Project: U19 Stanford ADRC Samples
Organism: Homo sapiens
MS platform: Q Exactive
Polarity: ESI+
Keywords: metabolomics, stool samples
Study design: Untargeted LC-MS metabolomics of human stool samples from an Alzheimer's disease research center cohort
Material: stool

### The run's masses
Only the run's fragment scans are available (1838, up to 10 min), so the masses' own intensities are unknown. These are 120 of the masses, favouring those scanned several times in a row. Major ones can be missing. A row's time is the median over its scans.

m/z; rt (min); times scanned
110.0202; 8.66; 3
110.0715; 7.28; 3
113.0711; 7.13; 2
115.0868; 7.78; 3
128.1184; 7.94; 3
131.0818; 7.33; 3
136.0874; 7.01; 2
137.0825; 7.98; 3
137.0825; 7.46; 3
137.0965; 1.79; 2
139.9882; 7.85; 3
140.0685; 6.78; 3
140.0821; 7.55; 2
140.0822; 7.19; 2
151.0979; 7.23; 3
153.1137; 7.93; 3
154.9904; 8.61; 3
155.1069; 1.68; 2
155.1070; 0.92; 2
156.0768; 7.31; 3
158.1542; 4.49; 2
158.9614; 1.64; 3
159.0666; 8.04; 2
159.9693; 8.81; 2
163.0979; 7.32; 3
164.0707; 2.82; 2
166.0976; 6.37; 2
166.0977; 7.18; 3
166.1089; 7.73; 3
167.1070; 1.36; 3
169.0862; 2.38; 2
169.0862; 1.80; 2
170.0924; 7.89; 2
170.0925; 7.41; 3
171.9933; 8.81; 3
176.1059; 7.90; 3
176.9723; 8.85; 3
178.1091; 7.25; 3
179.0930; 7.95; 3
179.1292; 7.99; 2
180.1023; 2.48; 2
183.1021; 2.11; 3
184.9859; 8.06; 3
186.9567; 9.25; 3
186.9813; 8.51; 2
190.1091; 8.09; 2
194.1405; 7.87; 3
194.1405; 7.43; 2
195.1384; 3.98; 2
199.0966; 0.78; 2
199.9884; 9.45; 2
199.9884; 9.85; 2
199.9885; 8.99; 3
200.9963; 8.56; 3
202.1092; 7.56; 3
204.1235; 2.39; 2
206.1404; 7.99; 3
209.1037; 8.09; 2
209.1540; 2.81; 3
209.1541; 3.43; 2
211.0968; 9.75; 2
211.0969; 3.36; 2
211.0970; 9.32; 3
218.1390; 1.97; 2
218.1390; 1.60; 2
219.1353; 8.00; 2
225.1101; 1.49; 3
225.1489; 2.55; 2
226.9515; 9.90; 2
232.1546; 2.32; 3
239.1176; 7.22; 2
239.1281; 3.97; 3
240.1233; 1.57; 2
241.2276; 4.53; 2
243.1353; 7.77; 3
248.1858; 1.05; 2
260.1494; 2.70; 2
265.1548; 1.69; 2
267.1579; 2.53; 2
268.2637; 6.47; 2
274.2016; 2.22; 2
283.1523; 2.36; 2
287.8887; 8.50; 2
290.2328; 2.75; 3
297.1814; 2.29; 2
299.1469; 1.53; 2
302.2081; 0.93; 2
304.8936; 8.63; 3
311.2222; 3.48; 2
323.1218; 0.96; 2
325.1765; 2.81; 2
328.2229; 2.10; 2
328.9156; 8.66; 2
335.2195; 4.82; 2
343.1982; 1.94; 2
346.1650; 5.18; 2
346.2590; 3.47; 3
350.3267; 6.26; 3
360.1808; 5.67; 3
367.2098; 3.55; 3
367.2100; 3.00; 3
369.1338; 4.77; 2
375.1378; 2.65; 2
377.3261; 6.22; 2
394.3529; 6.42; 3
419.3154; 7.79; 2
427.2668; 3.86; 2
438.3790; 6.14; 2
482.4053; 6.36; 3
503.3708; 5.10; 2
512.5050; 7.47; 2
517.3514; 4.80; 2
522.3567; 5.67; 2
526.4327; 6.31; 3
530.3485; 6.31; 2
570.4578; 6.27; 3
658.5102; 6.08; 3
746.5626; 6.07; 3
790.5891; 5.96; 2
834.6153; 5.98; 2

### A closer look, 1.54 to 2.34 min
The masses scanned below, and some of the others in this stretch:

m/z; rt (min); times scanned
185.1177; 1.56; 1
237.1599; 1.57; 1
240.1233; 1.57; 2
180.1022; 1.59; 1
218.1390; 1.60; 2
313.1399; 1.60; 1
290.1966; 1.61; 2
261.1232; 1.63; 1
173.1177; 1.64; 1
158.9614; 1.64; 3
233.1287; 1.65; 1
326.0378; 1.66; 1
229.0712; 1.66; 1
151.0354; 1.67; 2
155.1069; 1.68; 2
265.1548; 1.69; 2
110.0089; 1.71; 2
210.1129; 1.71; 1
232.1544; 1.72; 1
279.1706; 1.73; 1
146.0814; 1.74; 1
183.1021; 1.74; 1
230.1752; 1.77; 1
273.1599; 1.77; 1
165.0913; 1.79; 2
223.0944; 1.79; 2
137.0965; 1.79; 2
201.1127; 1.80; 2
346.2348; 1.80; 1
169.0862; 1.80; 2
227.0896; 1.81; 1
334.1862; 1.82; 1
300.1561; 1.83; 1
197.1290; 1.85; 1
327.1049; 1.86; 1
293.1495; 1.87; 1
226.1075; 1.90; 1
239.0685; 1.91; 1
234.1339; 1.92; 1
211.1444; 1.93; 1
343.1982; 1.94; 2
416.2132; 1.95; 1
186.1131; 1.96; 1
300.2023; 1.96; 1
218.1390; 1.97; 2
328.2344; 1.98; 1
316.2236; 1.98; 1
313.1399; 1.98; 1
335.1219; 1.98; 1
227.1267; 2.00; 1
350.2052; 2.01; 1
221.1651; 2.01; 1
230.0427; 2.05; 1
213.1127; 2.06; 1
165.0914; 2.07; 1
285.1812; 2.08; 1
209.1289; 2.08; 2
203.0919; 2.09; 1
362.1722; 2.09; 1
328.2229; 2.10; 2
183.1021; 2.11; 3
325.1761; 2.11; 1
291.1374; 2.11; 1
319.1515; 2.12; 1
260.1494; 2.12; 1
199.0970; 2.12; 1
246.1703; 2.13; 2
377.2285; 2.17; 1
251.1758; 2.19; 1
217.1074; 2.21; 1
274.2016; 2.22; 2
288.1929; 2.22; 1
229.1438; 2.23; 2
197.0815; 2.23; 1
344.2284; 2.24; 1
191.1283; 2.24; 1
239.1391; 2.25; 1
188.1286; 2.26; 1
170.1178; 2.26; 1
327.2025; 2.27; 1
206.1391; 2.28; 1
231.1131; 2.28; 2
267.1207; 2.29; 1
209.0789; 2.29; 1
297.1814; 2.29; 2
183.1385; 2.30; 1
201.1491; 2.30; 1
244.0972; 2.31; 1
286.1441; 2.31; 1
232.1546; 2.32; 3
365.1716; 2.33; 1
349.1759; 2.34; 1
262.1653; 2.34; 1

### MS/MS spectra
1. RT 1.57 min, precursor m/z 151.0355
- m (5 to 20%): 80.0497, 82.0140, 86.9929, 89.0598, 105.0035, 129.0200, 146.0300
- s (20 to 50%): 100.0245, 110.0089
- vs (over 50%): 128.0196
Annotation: Reads as magnesium adduct ion (MgC5H7N2O2+). (p = 0.79)

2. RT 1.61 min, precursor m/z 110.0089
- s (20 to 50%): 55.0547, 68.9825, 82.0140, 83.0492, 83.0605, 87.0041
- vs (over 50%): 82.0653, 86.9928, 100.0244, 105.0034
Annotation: Reads as magnesium adduct ion (MgC3H4NO2+). (p = 0.79)

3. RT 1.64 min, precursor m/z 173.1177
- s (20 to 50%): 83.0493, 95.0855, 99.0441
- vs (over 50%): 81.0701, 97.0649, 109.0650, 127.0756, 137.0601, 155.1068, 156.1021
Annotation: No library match. No formula scored well. Precursor loses H2O to 155.1068, C2H6O to 127.0756. Fragments with one fitting formula: 155.1068 C9H15O2+, 127.0756 C7H11O2+, 99.0441 C5H7O2+, 97.0649 C6H9O+, 95.0855 C7H11+, 83.0493 C5H7O+, 81.0701 C6H9+.

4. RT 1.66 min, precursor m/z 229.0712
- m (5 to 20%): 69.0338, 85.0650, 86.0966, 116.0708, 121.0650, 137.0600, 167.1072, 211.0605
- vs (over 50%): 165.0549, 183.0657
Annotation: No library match. No formula scored well. Precursor loses H2O to 211.0605, CH2O2 to 183.0657, CH2O2 + H2O to 165.0549. Fragments with one fitting formula: 121.0650 C8H9O+, 85.0650 C5H9O+, 69.0338 C4H5O+.

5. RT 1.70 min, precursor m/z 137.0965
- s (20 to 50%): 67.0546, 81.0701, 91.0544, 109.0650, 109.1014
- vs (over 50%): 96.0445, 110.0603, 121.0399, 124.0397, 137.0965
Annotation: Best ion formula, uncertain: C9H13O+.

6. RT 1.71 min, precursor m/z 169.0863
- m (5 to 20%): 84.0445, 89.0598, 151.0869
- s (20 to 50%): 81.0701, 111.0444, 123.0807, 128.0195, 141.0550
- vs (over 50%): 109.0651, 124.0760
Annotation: The ion is C9H13O3+. A better scan would help confirm this. (p = 0.98).
Structure candidates for C9H12O3 [M+H]+, most likely first:
- methylhexahydrophthalic anhydride, CC12CCCCC1C(=O)OC2=O 0.17
- Salinilactone E, CC(C)C(=O)C12CC1COC2=O 0.05
- CC12CCC(=O)C1CC(=O)OC2 0.04
- not listed 0.74
Assigned peaks:
- m/z 141.0550 C7H9O3+ (C2H4 lost)
- m/z 123.0807 C8H11O+ (CH2O2 lost)
- m/z 111.0444 C6H7O2+ (C3H6O lost)
- m/z 109.0651 C7H9O+ (C2H4O2 lost)
- m/z 89.0598 C4H9O2+ (C5H4O lost)
- m/z 81.0701 C6H9+ (C3H4O3 lost)

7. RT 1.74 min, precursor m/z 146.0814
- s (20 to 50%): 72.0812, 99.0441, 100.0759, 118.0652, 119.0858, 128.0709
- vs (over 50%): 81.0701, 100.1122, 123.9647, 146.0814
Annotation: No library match. No formula scored well. Precursor loses H2O to 128.0709, CH2O2 to 100.0759, C2H2O3 to 72.0812. Fragments with one fitting formula: 128.0709 C6H10NO2+, 100.0759 C5H10NO+, 99.0441 C5H7O2+, 81.0701 C6H9+, 72.0812 C4H10N+.

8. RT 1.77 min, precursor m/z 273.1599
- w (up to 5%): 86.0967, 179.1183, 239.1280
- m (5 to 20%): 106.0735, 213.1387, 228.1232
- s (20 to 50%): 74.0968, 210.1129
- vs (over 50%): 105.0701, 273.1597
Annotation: Best ion formula, uncertain: C16H21N2O2+. A better scan would help confirm this. (p = 0.81).
Assigned peaks:
- m/z 273.1597 precursor
- m/z 213.1387 C14H17N2+ (C2H4O2 lost)
- m/z 179.1183 C10H15N2O+ (C6H6O lost)
- m/z 105.0701 C8H9+
- m/z 86.0967 C5H12N+
- m/z 74.0968 C4H12N+

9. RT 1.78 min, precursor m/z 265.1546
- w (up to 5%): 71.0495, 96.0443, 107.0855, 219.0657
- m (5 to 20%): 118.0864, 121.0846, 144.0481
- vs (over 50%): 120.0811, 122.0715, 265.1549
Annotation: Likely Phenylalanylvaline, CC(C)C(NC(=O)C(N)Cc1ccccc1)C(=O)O or a close isomer (C14H20N2O3, [M+H]+). (p = 0.85).
Assigned peaks:
- m/z 265.1549 precursor
- m/z 120.0811 C8H10N+
- m/z 118.0864 C5H12NO2+
- m/z 107.0855 C8H11+
- m/z 96.0443 C5H6NO+
- m/z 71.0495 C4H7O+

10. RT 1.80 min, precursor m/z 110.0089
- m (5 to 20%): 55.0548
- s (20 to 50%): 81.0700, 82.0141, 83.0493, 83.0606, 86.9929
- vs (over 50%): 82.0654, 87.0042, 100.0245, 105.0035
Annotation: Reads as magnesium adduct ion (MgC3H4NO2+). (p = 0.79)

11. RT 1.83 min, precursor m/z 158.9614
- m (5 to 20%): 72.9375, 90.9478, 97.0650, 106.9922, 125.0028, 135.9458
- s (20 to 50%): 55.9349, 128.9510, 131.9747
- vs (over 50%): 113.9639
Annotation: Reads as salt cluster ion. (p = 0.80)

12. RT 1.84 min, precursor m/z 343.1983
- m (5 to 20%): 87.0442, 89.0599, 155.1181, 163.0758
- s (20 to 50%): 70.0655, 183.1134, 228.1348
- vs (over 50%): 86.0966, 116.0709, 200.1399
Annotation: Likely formula C15H26N4O5 ([M+H]+, ion C15H27N4O5+). (p = 0.97).
Structure candidates for C15H26N4O5 [M+H]+, most likely first:
- Asn-Ile-Pro, CCC(C)C(NC(=O)C(N)CC(N)=O)C(=O)N1CCCC1C(=O)O 0.27
- Asn-Leu-Pro, CC(C)CC(NC(=O)C(N)CC(N)=O)C(=O)N1CCCC1C(=O)O 0.09
- not listed 0.64
Assigned peaks:
- m/z 228.1348 C10H18N3O3+
- m/z 200.1399 C9H18N3O2+
- m/z 183.1134 C9H15N2O2+
- m/z 163.0758 C10H11O2+
- m/z 155.1181 C8H15N2O+
- m/z 116.0709 C5H10NO2+
- m/z 89.0599 C4H9O2+
- m/z 87.0442 C4H7O2+
- m/z 86.0966 C5H12N+
- m/z 70.0655 C4H8N+

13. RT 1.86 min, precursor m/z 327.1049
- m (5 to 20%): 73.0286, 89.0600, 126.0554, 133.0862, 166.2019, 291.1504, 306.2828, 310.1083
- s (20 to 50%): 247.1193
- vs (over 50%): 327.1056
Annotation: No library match. No formula scored well. Fragments with one fitting formula: 133.0862 C6H13O3+, 126.0554 C6H8NO2+, 89.0600 C4H9O2+, 73.0286 C3H5O2+.

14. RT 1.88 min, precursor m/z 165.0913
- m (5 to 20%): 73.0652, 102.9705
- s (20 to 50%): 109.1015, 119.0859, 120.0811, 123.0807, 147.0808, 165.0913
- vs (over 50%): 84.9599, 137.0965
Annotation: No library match. No formula scored well. Precursor loses H2O to 147.0808, CO to 137.0965, C2H2O to 123.0807, CH2O2 to 119.0859. Fragments with one fitting formula: 137.0965 C9H13O+, 123.0807 C8H11O+, 120.0811 C8H10N+, 119.0859 C9H11+, 109.1015 C8H13+, 73.0652 C4H9O+.

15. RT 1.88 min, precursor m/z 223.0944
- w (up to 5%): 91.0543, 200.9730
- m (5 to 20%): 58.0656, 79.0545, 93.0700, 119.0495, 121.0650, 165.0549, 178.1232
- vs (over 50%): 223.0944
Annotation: Likely formula C10H16O4 ([M+Na]+, ion C10H16NaO4+).

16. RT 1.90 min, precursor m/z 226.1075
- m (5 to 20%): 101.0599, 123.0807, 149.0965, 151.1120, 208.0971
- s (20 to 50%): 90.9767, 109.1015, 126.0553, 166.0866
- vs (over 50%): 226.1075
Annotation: Likely formula C11H15NO4 ([M+H]+, ion C11H16NO4+). (p = 0.72).
Assigned peaks:
- m/z 226.1075 precursor
- m/z 208.0971 C11H14NO3+ (H2O lost)
- m/z 166.0866 C9H12NO2+ (C2H4O2 lost)
- m/z 151.1120 C10H15O+ (CHNO3 lost)
- m/z 149.0965 C10H13O+ (CH3NO3 lost)
- m/z 126.0553 C6H8NO2+
- m/z 123.0807 C8H11O+
- m/z 109.1015 C8H13+
- m/z 101.0599 C5H9O2+

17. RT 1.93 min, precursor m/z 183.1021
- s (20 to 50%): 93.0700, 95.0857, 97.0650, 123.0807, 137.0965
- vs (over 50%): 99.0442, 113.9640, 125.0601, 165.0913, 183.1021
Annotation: Likely formula C10H14O3 ([M+H]+, ion C10H15O3+). (p = 0.85).
Assigned peaks:
- m/z 183.1021 precursor
- m/z 165.0913 C10H13O2+ (H2O lost)
- m/z 137.0965 C9H13O+ (CH2O2 lost)
- m/z 125.0601 C7H9O2+ (C3H6O lost)
- m/z 123.0807 C8H11O+ (C2H4O2 lost)
- m/z 99.0442 C5H7O2+ (C5H8O lost)
- m/z 97.0650 C6H9O+ (C4H6O2 lost)
- m/z 95.0857 C7H11+ (C3H4O3 lost)
- m/z 93.0700 C7H9+ (C3H6O3 lost)

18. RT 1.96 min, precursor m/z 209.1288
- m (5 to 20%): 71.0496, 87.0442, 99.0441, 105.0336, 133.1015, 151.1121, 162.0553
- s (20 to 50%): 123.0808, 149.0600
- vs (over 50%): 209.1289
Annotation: Best ion formula, uncertain: C11H17N2O2+. A better scan would help confirm this. (p = 0.88).
Assigned peaks:
- m/z 209.1289 precursor
- m/z 151.1121 C10H15O+ (CH2N2O lost)
- m/z 149.0600 C9H9O2+ (C2H8N2 lost)
- m/z 133.1015 C10H13+ (CH4N2O2 lost)
- m/z 123.0808 C8H11O+ (C3H6N2O lost)
- m/z 105.0336 C7H5O+
- m/z 99.0441 C5H7O2+
- m/z 87.0442 C4H7O2+
- m/z 71.0496 C4H7O+

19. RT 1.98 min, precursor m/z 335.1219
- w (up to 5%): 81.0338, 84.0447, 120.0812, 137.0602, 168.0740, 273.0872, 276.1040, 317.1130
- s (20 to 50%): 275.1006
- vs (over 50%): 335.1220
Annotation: Best ion formula, uncertain: C14H20N2NaO6+. A better scan would help confirm this. (p = 0.73).
Assigned peaks:
- m/z 335.1220 precursor
- m/z 275.1006 C12H16N2NaO4+ (C2H4O2 lost)
- m/z 137.0602 C8H9O2+
- m/z 120.0812 C8H10N+
- m/z 84.0447 C4H6NO+
- m/z 81.0338 C5H5O+

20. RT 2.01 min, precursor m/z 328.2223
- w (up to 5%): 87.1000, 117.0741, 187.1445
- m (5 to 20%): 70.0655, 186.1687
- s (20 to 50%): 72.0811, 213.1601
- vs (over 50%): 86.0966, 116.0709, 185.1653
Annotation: Likely formula C16H29N3O4 ([M+H]+, ion C16H30N3O4+). (p = 0.99).
Structure candidates for C16H29N3O4 [M+H]+, most likely first:
- Ile-Val-Pro, CCC(C)C(N)C(=O)NC(C(=O)N1CCCC1C(=O)O)C(C)C 0.10
- Val-Ile-Pro, CCC(C)C(NC(=O)C(N)C(C)C)C(=O)N1CCCC1C(=O)O 0.08
- Leu-Val-Pro, CC(C)CC(N)C(=O)NC(C(=O)N1CCCC1C(=O)O)C(C)C 0.06
- Val-Leu-Pro, CC(C)CC(NC(=O)C(N)C(C)C)C(=O)N1CCCC1C(=O)O 0.04
- not listed 0.72
Assigned peaks:
- m/z 213.1601 C11H21N2O2+
- m/z 187.1445 C9H19N2O2+
- m/z 185.1653 C10H21N2O+
- m/z 116.0709 C5H10NO2+
- m/z 86.0966 C5H12N+
- m/z 72.0811 C4H10N+
- m/z 70.0655 C4H8N+

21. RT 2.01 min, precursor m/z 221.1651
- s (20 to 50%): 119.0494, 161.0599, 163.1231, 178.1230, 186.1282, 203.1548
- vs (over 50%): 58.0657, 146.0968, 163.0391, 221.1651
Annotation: Likely formula C13H20N2O ([M+H]+, ion C13H21N2O+). (p = 0.81).
Assigned peaks:
- m/z 221.1651 precursor
- m/z 203.1548 C13H19N2+ (H2O lost)
- m/z 186.1282 C13H16N+ (H2O + NH3 lost)
- m/z 178.1230 C11H16NO+ (C2H5N lost)
- m/z 163.1231 C10H15N2+ (C3H6O lost)
- m/z 146.0968 C10H12N+ (C3H9NO lost)
- m/z 119.0494 C8H7O+
- m/z 58.0657 C3H8N+

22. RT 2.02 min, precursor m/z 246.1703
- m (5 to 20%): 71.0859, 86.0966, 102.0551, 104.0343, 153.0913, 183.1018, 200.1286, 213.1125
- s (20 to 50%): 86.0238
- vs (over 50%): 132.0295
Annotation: Best ion formula, uncertain: C12H24NO4+. (p = 0.87).
Assigned peaks:
- m/z 200.1286 C10H18NO3+ (C2H6O lost)
- m/z 183.1018 C10H15O3+
- m/z 153.0913 C9H13O2+
- m/z 132.0295 C4H6NO4+
- m/z 104.0343 C3H6NO3+
- m/z 102.0551 C4H8NO2+
- m/z 86.0966 C5H12N+
- m/z 86.0238 C3H4NO2+
- m/z 71.0859 C5H11+

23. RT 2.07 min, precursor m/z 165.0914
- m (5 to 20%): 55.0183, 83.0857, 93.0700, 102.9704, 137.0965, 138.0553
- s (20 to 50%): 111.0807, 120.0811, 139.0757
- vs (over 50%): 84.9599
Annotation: Appears at about the same time as scan 17, and the two masses fit one molecule, C10H14O3, as [M+H]+ there and [M+H-H2O]+ here. Without that clue: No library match. No formula scored well. Fragments with one fitting formula: 137.0965 C9H13O+, 120.0811 C8H10N+, 111.0807 C7H11O+, 93.0700 C7H9+, 83.0857 C6H11+, 55.0183 C3H3O+.

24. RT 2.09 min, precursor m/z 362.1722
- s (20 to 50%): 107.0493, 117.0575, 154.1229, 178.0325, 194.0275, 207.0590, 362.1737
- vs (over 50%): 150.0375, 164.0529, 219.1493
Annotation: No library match. No formula scored well. Fragments with one fitting formula: 154.1229 C9H16NO+, 107.0493 C7H7O+.

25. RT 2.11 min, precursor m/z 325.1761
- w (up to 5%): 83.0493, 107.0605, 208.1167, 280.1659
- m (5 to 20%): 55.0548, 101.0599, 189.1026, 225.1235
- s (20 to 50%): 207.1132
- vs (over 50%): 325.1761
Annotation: Best ion formula, uncertain: C16H25N2O5+. A better scan would help confirm this. (p = 0.80).
Assigned peaks:
- m/z 325.1761 precursor
- m/z 225.1235 C11H17N2O3+
- m/z 207.1132 C11H15N2O2+
- m/z 189.1026 C11H13N2O+
- m/z 107.0605 C6H7N2+
- m/z 101.0599 C5H9O2+
- m/z 83.0493 C5H7O+
- m/z 55.0548 C4H7+

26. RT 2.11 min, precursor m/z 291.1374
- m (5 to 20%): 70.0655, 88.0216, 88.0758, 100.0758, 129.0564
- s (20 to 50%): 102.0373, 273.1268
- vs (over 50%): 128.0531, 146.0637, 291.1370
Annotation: Likely formula C12H22N2O4S ([M+H]+, ion C12H23N2O4S+). A better scan would help confirm this. (p = 0.71).
Assigned peaks:
- m/z 291.1370 precursor
- m/z 273.1268 C12H21N2O3S+ (H2O lost)
- m/z 146.0637 C6H12NOS+
- m/z 128.0531 C6H10NS+
- m/z 102.0373 C4H8NS+
- m/z 100.0758 C5H10NO+
- m/z 88.0758 C4H10NO+
- m/z 88.0216 C3H6NS+
- m/z 70.0655 C4H8N+

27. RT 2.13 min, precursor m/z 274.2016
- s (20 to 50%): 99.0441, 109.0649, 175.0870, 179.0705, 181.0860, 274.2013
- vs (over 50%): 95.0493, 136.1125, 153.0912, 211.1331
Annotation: Best ion formula, uncertain: C14H28NO4+. (p = 0.76).
Assigned peaks:
- m/z 274.2013 precursor
- m/z 211.1331 C12H19O3+
- m/z 109.0649 C7H9O+
- m/z 99.0441 C5H7O2+
- m/z 95.0493 C6H7O+

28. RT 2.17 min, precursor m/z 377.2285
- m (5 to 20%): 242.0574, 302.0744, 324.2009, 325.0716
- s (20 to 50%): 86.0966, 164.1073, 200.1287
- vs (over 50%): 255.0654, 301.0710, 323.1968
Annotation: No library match. No formula scored well. Precursor loses 3 H2O to 323.1968. Fragments with one fitting formula: 164.1073 C10H14NO+, 86.0966 C5H12N+.

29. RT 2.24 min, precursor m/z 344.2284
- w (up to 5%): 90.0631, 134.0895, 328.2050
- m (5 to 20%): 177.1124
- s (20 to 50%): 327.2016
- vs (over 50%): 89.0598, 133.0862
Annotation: C14H30O8, seen as [M+NH4]+; assigned to heptaethylene glycol, OCCOCCOCCOCCOCCOCCOCCO. (p = 0.96).
Structure candidates for C14H30O8 [M+NH4]+, most likely first:
- heptaethylene glycol, OCCOCCOCCOCCOCCOCCOCCO 0.96
- not listed 0.04
Assigned peaks:
- m/z 327.2016 C14H31O8+ (NH3 lost)
- m/z 177.1124 C8H17O4+ (*CCOCCOCCOCCO)
- m/z 133.0862 C6H13O3+ (*CCOCCOCCO)
- m/z 89.0598 C4H9O2+ (*CCOCCO)

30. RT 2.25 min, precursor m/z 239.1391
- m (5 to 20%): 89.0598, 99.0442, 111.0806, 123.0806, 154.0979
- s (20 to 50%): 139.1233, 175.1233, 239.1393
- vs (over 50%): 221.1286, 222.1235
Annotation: Best ion formula, uncertain: C12H19N2O3+. (p = 0.65).
Assigned peaks:
- m/z 239.1393 precursor
- m/z 221.1286 C12H17N2O2+ (H2O lost)
- m/z 175.1233 C11H15N2+ (CH2O2 + H2O lost)
- m/z 139.1233 C8H15N2+
- m/z 123.0806 C8H11O+
- m/z 111.0806 C7H11O+
- m/z 99.0442 C5H7O2+

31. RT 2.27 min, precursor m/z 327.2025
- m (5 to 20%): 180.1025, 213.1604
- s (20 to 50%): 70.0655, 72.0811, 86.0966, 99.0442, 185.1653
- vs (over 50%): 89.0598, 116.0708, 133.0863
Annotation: Appears at about the same time as scan 29, and together they fit one molecule, C14H30O8, as [M+NH4]+ there and [M+H]+ here. From this scan alone: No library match. Ranked ion formulas (unconfirmed): C15H27N4O4+, score 0.17. Fragments with one fitting formula: 133.0863 C6H13O3+, 116.0708 C5H10NO2+, 99.0442 C5H7O2+, 89.0598 C4H9O2+, 86.0966 C5H12N+, 72.0811 C4H10N+, 70.0655 C4H8N+.

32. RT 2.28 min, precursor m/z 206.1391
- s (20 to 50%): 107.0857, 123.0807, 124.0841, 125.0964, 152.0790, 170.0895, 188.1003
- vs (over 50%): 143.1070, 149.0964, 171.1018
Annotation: Likely formula C9H16O4 ([M+NH4]+, ion C9H20NO4+).

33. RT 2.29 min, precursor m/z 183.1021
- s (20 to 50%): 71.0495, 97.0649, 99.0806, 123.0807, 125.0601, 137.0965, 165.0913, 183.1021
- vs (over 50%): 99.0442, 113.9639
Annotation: The ion is C10H15O3+. (p = 0.99).
Assigned peaks:
- m/z 183.1021 precursor
- m/z 165.0913 C10H13O2+ (H2O lost)
- m/z 137.0965 C9H13O+ (CH2O2 lost)
- m/z 125.0601 C7H9O2+ (C3H6O lost)
- m/z 123.0807 C8H11O+ (C2H4O2 lost)
- m/z 99.0806 C6H11O+ (C4H4O2 lost)
- m/z 99.0442 C5H7O2+ (C5H8O lost)
- m/z 97.0649 C6H9O+ (C4H6O2 lost)
- m/z 71.0495 C4H7O+

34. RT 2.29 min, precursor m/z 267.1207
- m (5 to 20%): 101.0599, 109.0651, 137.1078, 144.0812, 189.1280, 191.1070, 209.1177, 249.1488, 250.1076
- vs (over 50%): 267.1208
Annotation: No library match. No formula scored well. Fragments with one fitting formula: 144.0812 C10H10N+, 137.1078 C8H13N2+, 109.0651 C7H9O+, 101.0599 C5H9O2+.

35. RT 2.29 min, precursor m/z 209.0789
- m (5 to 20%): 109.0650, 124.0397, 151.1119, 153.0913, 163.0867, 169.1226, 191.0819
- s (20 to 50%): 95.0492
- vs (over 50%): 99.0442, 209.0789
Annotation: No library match. No formula scored well. Fragments with one fitting formula: 109.0650 C7H9O+, 99.0442 C5H7O2+, 95.0492 C6H7O+.

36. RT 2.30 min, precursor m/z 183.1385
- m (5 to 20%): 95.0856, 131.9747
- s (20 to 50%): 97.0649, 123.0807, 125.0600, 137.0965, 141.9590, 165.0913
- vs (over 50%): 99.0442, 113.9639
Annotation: The ion is C11H19O2+. This ion alone may not settle the call. (p = 0.98).
Assigned peaks:
- m/z 137.0965 C9H13O+ (C2H6O lost)
- m/z 125.0600 C7H9O2+ (C4H10 lost)
- m/z 123.0807 C8H11O+ (C3H8O lost)
- m/z 99.0442 C5H7O2+ (C6H12 lost)
- m/z 97.0649 C6H9O+ (C5H10O lost)
- m/z 95.0856 C7H11+ (C4H8O2 lost)

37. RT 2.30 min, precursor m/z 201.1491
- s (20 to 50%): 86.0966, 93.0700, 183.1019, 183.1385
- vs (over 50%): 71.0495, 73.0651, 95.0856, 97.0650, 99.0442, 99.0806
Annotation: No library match. No formula scored well. Precursor loses H2O to 183.1385. Fragments with one fitting formula: 99.0806 C6H11O+, 99.0442 C5H7O2+, 97.0650 C6H9O+, 95.0856 C7H11+, 73.0651 C4H9O+, 71.0495 C4H7O+.

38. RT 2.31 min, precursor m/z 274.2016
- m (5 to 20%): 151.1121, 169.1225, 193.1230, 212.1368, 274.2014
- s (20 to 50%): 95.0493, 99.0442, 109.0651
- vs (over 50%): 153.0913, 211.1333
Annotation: Best ion formula, uncertain: C14H28NO4+. (p = 0.69).
Assigned peaks:
- m/z 274.2014 precursor
- m/z 211.1333 C12H19O3+
- m/z 193.1230 C12H17O2+
- m/z 169.1225 C10H17O2+
- m/z 109.0651 C7H9O+
- m/z 99.0442 C5H7O2+
- m/z 95.0493 C6H7O+

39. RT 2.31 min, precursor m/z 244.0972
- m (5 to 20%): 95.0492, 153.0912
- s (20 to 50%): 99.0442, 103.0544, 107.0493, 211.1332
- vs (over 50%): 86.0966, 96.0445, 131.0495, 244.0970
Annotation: Best ion formula, uncertain: C14H14NO3+. (p = 0.67).
Structure candidates for C14H14NO3 [M]+, most likely first:
- 2-(3-hydroxypyridin-1-ium-1-yl)-3-phenylpropanoate, O=C(O)C(Cc1ccccc1)[n+]1cccc(O)c1 0.38
- not listed 0.62
Assigned peaks:
- m/z 244.0970 precursor
- m/z 131.0495 C9H7O+
- m/z 107.0493 C7H7O+
- m/z 103.0544 C8H7+
- m/z 99.0442 C5H7O2+
- m/z 96.0445 C5H6NO+
- m/z 95.0492 C6H7O+

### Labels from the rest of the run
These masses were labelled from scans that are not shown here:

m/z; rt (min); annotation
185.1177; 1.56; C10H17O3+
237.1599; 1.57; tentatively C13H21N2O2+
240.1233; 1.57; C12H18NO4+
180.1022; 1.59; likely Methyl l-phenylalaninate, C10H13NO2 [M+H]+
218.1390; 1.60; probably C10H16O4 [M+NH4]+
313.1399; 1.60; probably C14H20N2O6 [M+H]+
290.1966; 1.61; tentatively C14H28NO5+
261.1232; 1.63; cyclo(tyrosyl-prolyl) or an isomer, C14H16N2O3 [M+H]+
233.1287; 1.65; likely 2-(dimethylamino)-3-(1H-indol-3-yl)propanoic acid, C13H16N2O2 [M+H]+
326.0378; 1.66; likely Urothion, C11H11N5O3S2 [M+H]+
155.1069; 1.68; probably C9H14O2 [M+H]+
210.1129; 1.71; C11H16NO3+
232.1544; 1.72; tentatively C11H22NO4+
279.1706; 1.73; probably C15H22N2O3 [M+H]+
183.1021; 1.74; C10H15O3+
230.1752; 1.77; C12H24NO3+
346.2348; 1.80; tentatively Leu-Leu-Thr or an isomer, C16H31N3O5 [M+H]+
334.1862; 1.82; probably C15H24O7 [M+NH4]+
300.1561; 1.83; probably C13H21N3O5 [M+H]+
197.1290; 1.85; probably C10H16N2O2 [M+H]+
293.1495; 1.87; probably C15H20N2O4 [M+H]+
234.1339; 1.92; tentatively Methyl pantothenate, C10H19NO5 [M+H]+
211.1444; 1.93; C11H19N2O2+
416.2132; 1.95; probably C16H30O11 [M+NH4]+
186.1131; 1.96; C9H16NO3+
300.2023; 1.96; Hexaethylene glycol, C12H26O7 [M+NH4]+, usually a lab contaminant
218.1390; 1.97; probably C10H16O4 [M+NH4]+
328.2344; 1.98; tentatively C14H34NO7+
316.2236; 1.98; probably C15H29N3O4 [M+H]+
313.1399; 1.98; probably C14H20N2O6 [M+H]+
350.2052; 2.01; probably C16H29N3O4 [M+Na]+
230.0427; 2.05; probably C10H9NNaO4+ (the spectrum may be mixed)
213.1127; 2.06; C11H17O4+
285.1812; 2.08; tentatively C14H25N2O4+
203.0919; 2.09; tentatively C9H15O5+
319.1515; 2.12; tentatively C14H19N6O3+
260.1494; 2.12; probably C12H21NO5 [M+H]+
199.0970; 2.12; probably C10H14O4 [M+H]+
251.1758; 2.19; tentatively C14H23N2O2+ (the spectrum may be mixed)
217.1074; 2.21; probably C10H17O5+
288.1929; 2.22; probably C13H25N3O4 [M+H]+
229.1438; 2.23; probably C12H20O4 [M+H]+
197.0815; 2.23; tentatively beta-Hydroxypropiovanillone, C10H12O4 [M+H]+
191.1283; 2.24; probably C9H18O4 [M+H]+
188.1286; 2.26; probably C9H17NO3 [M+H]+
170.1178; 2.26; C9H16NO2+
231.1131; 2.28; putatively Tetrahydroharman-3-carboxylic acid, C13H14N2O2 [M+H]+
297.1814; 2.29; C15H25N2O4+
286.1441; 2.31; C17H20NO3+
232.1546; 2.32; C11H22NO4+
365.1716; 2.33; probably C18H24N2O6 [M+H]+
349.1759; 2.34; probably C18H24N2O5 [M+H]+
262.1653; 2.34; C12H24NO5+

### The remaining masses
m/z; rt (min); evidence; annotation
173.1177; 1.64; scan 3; unknown
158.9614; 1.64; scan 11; probably a salt cluster ion
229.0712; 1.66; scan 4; unknown
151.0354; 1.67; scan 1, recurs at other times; probably a magnesium adduct ion (perhaps background, or a peak's tail)
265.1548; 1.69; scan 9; likely Phenylalanylvaline or an isomer, C14H20N2O3 [M+H]+
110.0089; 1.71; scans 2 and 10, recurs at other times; probably a magnesium adduct ion (perhaps background, or a peak's tail)
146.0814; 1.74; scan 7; unknown
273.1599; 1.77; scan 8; tentatively C16H21N2O2+
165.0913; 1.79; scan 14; unknown
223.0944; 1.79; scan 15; probably C10H16O4 [M+Na]+
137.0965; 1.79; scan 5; tentatively C9H13O+
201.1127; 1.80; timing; probably [M+H]+ of the molecule that gives 223.0944 (C10H16O4)
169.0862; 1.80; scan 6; probably C9H13O3+
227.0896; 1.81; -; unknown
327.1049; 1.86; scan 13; unknown
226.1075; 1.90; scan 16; probably C11H15NO4 [M+H]+
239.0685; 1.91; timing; probably [M+K]+ of the molecule that gives 218.1390 (C10H16O4)
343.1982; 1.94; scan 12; probably C15H26N4O5 [M+H]+
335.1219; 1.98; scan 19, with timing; probably [M+Na]+ of the molecule that gives 313.1399 (C14H20N2O6)
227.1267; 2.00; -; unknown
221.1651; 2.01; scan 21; probably C13H20N2O [M+H]+
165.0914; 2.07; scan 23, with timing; probably [M+H-H2O]+ of the molecule that gives 183.1021 (C10H14O3)
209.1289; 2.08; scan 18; tentatively C11H17N2O2+
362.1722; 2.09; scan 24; unknown
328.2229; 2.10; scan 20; probably C16H29N3O4 [M+H]+
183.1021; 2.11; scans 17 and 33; probably C10H14O3 [M+H]+
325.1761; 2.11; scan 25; tentatively C16H25N2O5+
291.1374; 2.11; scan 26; probably C12H22N2O4S [M+H]+
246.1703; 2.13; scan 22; tentatively C12H24NO4+
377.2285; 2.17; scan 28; unknown
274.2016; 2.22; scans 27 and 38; tentatively C14H28NO4+
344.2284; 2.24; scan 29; heptaethylene glycol, C14H30O8 [M+NH4]+, usually a lab contaminant
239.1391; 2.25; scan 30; tentatively C12H19N2O3+
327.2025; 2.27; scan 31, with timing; probably [M+H]+ of the molecule that gives 344.2284 (heptaethylene glycol), usually a lab contaminant
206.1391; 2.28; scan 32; probably C9H16O4 [M+NH4]+
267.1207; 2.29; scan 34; unknown
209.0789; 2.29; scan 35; unknown
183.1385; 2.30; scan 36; probably C11H19O2+
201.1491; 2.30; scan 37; unknown
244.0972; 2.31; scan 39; tentatively C14H14NO3+

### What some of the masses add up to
- At 1.79 min, 2 masses probably come from one molecule, C10H16O4: 223.0944 [M+Na]+ and 201.1127 [M+H]+.
- At 1.97 min, 2 masses probably come from one molecule, C10H16O4: 218.1390 [M+NH4]+ and 239.0685 [M+K]+.
- At 1.98 min, 2 masses probably come from one molecule, C14H20N2O6: 313.1399 [M+H]+ and 335.1219 [M+Na]+.
- At 2.11 min, 2 masses probably come from one molecule, C10H14O3: 183.1021 [M+H]+ and 165.0914 [M+H-H2O]+.
- At 2.24 min, 2 masses probably come from one molecule, heptaethylene glycol (C14H30O8), usually a lab contaminant: 344.2284 [M+NH4]+ and 327.2025 [M+H]+.